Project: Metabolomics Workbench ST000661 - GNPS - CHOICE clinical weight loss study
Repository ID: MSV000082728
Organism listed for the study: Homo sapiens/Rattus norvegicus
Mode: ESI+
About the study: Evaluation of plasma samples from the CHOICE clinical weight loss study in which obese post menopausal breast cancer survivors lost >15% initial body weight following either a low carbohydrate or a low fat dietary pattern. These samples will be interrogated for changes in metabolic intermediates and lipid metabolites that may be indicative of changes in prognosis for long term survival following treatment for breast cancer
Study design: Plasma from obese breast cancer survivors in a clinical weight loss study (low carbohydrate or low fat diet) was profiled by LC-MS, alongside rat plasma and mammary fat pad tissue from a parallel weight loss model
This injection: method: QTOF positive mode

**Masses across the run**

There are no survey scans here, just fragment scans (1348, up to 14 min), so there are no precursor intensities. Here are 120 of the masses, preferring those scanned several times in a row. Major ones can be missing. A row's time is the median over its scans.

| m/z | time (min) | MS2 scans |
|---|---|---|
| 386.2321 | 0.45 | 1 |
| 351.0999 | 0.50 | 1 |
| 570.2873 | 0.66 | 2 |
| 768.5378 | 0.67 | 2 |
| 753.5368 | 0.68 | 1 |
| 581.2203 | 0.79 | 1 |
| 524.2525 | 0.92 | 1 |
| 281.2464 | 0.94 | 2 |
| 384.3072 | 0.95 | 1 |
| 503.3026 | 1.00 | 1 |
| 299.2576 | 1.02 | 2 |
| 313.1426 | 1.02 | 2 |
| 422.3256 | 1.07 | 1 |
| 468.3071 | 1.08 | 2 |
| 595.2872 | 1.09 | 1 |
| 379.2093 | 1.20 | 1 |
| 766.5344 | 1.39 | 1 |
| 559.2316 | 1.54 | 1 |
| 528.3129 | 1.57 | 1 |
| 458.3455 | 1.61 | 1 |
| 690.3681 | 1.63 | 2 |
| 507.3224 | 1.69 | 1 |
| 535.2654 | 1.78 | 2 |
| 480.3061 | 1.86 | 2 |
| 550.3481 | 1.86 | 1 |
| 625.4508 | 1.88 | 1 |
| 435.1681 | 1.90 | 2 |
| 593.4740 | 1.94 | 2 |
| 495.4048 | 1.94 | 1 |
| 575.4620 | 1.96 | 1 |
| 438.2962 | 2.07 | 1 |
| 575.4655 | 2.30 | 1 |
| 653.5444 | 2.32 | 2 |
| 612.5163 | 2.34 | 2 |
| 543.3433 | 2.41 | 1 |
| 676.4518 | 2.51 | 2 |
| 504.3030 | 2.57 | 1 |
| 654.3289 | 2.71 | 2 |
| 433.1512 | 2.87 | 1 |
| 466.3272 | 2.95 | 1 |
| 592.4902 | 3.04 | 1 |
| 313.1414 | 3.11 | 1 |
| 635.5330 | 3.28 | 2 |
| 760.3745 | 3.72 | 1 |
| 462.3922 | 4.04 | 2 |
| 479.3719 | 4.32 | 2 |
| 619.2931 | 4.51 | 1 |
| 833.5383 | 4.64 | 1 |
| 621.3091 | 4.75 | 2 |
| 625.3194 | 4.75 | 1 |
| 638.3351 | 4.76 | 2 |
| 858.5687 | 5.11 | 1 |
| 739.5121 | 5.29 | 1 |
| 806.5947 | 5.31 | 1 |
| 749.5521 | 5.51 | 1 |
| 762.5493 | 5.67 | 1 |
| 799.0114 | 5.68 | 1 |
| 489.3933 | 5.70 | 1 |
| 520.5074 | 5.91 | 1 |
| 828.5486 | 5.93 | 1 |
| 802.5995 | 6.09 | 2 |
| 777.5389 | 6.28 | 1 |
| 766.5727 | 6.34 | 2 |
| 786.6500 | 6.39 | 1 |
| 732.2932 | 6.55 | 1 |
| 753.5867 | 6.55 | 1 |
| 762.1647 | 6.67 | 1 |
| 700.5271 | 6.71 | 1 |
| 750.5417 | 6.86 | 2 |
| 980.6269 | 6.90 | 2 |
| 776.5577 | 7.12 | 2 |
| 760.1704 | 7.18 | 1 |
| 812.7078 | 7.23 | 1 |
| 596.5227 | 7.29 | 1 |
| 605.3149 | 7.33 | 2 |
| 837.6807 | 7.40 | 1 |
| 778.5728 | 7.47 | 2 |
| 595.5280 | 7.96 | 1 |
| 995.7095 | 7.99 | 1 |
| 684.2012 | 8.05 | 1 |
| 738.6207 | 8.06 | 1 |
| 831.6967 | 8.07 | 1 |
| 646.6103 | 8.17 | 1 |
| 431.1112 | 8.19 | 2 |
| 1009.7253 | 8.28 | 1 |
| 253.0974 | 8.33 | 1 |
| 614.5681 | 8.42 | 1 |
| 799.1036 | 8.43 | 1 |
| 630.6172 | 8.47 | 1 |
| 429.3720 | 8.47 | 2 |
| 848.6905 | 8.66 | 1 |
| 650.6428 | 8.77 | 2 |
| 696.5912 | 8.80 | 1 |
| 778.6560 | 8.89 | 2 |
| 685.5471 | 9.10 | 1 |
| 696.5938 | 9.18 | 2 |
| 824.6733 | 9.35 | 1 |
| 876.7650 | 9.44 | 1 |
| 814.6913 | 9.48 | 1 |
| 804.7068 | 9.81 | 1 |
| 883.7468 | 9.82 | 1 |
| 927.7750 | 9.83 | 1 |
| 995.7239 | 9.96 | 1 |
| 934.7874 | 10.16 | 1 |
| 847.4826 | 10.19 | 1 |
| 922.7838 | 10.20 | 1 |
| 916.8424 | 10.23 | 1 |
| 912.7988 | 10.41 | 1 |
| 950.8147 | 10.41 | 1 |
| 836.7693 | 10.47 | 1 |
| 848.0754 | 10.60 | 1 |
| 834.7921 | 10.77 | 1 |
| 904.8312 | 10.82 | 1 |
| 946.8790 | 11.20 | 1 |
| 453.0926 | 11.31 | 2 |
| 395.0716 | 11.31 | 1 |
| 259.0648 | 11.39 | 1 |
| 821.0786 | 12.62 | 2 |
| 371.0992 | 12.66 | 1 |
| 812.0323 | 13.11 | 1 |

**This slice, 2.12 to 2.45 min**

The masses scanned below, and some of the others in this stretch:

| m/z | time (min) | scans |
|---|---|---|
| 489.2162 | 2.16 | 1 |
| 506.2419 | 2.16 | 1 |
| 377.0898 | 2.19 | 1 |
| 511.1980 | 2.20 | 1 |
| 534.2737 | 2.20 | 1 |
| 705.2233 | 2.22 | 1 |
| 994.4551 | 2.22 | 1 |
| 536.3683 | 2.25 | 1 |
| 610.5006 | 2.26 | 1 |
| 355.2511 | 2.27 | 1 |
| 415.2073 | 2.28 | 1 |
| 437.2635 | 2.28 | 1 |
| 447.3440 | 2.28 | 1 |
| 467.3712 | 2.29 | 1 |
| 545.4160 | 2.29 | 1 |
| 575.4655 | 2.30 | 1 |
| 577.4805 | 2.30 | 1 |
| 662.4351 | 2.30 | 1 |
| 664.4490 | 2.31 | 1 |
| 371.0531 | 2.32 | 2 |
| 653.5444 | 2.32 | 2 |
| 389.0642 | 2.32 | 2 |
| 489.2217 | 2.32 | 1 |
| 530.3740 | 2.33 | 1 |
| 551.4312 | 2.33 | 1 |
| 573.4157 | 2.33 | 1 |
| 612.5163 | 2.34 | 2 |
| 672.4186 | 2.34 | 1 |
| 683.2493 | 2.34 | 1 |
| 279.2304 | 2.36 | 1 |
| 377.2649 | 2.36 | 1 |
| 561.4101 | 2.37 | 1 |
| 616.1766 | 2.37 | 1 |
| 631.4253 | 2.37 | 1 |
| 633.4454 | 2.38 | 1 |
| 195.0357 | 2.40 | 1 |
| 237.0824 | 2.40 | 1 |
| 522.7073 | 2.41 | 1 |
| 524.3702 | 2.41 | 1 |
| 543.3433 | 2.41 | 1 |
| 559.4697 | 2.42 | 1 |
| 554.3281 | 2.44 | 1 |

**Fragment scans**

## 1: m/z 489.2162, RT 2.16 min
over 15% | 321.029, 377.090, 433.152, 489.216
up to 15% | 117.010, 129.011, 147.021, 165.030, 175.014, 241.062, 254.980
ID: Best ion formula, uncertain: C23H39O7P2+. Another ion of the same compound would help confirm this. Confidence 0.80.

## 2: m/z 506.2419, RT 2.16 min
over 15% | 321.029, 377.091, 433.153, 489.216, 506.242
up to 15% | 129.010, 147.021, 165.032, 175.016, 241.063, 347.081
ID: Neutral losses: NH3 to 489.216. Assigned ions: 489.216 C23H39O7P2+, 433.153 C19H31O7P2+, 377.091 C15H23O7P2+. C23H42NO7P2+; most likely C23H38O7P2 as [M+NH4]+. No structure assigned. Confidence 0.81.
Possible structures for C23H38O7P2 [M+NH4]+ (probability):
  CC(C)(C)c1cc(C(C)(C)C)c(OP2OCC3(CO2)COP(=O)(O)OC3)c(C(C)(C)C)c1 (in silico) (0.18)
  other (0.82)

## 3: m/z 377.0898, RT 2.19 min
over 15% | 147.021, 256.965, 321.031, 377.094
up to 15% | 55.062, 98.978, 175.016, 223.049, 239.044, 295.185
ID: Probably not a sample metabolite as such: iron adduct ion, FeC17H23NO5+. Confidence 0.82.

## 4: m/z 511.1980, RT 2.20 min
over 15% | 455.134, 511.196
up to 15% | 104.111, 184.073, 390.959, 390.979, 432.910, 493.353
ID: Appears at about the same time as scan 2, and together they fit one molecule, C23H38O7P2, as [M+NH4]+ there and [M+Na]+ here. That would make the ion C23H38NaO7P2+.

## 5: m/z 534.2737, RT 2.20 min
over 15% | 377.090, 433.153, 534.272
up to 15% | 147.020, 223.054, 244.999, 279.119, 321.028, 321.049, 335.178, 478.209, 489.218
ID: No formula scored well. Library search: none.

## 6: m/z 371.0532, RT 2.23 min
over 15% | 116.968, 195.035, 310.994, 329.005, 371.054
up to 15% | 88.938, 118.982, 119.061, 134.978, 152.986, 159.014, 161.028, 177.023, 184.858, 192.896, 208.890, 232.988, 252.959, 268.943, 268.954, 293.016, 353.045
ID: Likely metal adduct ion. Confidence 0.78.

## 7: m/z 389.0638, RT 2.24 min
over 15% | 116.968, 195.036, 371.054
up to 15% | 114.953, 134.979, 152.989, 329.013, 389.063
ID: Possibly a dimer of the ion at 195.036. Neutral losses: H2O to 371.054. No formula scored well. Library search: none.

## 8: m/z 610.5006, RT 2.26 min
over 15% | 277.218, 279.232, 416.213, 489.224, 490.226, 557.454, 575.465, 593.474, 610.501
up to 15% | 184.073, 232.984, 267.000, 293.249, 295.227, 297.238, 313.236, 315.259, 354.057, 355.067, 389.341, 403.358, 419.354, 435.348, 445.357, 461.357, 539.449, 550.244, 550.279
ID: Neutral losses: NH3 to 593.474, H2O + NH3 to 575.465. No formula scored well. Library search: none.

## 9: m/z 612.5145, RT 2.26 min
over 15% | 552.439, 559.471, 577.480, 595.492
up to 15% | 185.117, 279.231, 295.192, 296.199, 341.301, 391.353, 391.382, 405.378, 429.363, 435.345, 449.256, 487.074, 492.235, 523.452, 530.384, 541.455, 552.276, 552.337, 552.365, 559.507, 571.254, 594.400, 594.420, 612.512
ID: Neutral losses: H2O + NH3 to 577.480. Peaks explained: 595.492 C36H67O6+, 577.480 C36H65O5+, 559.471 C36H63O4+. C36H70NO6+; most likely C36H66O6 as [M+NH4]+. No structure assigned. Confidence 0.81.

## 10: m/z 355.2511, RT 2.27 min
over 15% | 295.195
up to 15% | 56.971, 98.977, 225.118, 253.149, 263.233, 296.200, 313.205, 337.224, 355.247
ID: Neutral losses: C3H6 to 313.205. Candidate ion formulas, none certain: C18H35N4OS+ 0.12; C19H36N2O2P+ 0.11. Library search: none.

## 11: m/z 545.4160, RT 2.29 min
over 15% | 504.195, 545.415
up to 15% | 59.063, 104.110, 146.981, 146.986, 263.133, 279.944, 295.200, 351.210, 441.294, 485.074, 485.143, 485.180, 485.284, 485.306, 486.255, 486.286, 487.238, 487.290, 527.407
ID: Best ion formula, uncertain: C32H58NaO5+. Another ion of the same compound would help confirm this.

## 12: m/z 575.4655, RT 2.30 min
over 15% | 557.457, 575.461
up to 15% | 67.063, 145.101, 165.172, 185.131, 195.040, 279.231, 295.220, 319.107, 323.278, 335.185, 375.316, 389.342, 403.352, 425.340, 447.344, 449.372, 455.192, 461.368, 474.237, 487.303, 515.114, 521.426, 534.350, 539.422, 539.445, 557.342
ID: Neutral losses: H2O to 557.457, 2 H2O to 539.445. By mass alone: 145.101 C11H13+. No formula scored well. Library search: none.

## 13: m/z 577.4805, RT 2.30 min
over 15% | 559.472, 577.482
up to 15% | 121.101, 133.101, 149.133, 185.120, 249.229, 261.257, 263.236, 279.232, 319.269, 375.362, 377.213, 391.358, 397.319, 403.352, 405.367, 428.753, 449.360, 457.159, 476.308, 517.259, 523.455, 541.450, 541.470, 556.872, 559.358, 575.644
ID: Comes out with scan 9, and together they fit one molecule, C36H66O6, as [M+NH4]+ there and [M+H-H2O]+ here. That would make the ion C36H65O5+.

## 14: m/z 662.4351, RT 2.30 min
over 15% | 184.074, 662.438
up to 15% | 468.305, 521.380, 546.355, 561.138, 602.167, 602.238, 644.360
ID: Best ion formula, uncertain: C34H65NO9P+. This scan alone may not settle the call. Confidence 0.64.

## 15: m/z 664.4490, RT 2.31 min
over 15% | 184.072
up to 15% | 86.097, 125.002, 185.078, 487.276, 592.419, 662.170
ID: C34H67NO9P+; most likely C34H66NO9P as [M+H]+. No structure assigned. Confidence 0.83. Class: Glycerophospholipids.

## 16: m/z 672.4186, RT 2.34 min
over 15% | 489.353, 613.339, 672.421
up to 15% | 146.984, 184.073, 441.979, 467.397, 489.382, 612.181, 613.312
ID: Fragments: 489.353 C28H50NaO5+, 146.984 C4H4O4P+. Best ion formula, uncertain: C33H64NNaO9P+. Confidence 0.65.

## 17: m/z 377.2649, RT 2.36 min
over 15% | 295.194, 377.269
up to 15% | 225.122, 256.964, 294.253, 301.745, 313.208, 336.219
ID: Ion formula C21H38NaO4+; adduct and structure open. Another ion of the same compound would help confirm this. Much of the strong signal is not assigned to this ion.

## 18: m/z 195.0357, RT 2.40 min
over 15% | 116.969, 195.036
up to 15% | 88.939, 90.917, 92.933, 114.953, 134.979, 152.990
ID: Likely inorganic or metal-containing ion. Confidence 0.80.

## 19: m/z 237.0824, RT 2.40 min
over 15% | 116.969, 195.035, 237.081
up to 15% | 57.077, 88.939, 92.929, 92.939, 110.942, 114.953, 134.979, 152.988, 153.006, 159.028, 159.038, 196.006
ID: Likely inorganic or metal-containing ion. Confidence 0.93.

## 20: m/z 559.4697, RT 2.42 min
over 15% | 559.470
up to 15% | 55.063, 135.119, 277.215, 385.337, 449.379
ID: Best ion formula, uncertain: C36H63O4+. This scan alone may not settle the call.

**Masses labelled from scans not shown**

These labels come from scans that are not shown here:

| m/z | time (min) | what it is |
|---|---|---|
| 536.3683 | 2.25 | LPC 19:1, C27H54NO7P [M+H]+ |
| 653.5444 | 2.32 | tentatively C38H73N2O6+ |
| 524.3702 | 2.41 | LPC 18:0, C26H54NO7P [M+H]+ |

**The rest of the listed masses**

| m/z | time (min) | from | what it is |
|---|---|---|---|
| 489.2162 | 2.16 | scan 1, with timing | probably [M+H]+ of the molecule that gives 506.2419 (C23H38O7P2) |
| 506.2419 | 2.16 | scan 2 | probably C23H38O7P2 [M+NH4]+ |
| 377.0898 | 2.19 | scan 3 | probably an iron adduct ion |
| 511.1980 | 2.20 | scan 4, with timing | probably [M+Na]+ of the molecule that gives 506.2419 (C23H38O7P2) |
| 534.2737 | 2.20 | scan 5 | unassigned |
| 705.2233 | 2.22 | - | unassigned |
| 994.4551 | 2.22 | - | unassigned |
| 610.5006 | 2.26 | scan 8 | unassigned |
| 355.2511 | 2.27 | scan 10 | unassigned |
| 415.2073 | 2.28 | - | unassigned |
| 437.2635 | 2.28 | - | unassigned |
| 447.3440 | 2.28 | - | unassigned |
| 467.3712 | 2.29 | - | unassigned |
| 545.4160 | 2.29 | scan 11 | tentatively C32H58NaO5+ |
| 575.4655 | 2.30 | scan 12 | unassigned |
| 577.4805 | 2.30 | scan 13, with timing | probably [M+H-H2O]+ of the molecule that gives 612.5163 (C36H66O6) |
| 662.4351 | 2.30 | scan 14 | tentatively C34H65NO9P+ |
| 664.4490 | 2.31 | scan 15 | probably C34H66NO9P [M+H]+ |
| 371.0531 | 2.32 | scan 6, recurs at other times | probably a metal adduct ion (perhaps background, or a peak's tail) |
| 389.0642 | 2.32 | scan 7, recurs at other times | unassigned (perhaps background, or a peak's tail) |
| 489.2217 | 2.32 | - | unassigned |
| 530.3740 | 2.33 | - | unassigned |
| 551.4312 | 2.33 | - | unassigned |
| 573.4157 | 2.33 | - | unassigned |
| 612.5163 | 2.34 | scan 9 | probably C36H66O6 [M+NH4]+ |
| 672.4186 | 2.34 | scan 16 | tentatively C33H64NNaO9P+ |
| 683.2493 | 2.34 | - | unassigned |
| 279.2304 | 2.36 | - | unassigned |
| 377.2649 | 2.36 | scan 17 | probably C21H38NaO4+ (the spectrum may be mixed) |
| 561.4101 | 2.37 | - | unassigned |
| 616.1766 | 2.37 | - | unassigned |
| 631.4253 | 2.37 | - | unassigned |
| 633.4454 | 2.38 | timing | probably [M+K]+ of the molecule that gives 612.5163 (C36H66O6) |
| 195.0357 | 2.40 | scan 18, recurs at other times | probably an inorganic or metal-containing ion (perhaps background, or a peak's tail) |
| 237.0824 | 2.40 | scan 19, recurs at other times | probably an inorganic or metal-containing ion (perhaps background, or a peak's tail) |
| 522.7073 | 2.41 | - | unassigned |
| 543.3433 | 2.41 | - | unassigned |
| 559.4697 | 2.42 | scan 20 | tentatively C36H63O4+ |
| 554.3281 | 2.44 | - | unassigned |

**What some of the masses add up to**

- At 2.16 min, 3 masses probably come from one molecule, C23H38O7P2: 506.2419 [M+NH4]+, 489.2162 [M+H]+ and 511.1980 [M+Na]+.
- At 2.34 min, 3 masses probably come from one molecule, C36H66O6: 612.5163 [M+NH4]+, 633.4454 [M+K]+ and 577.4805 [M+H-H2O]+.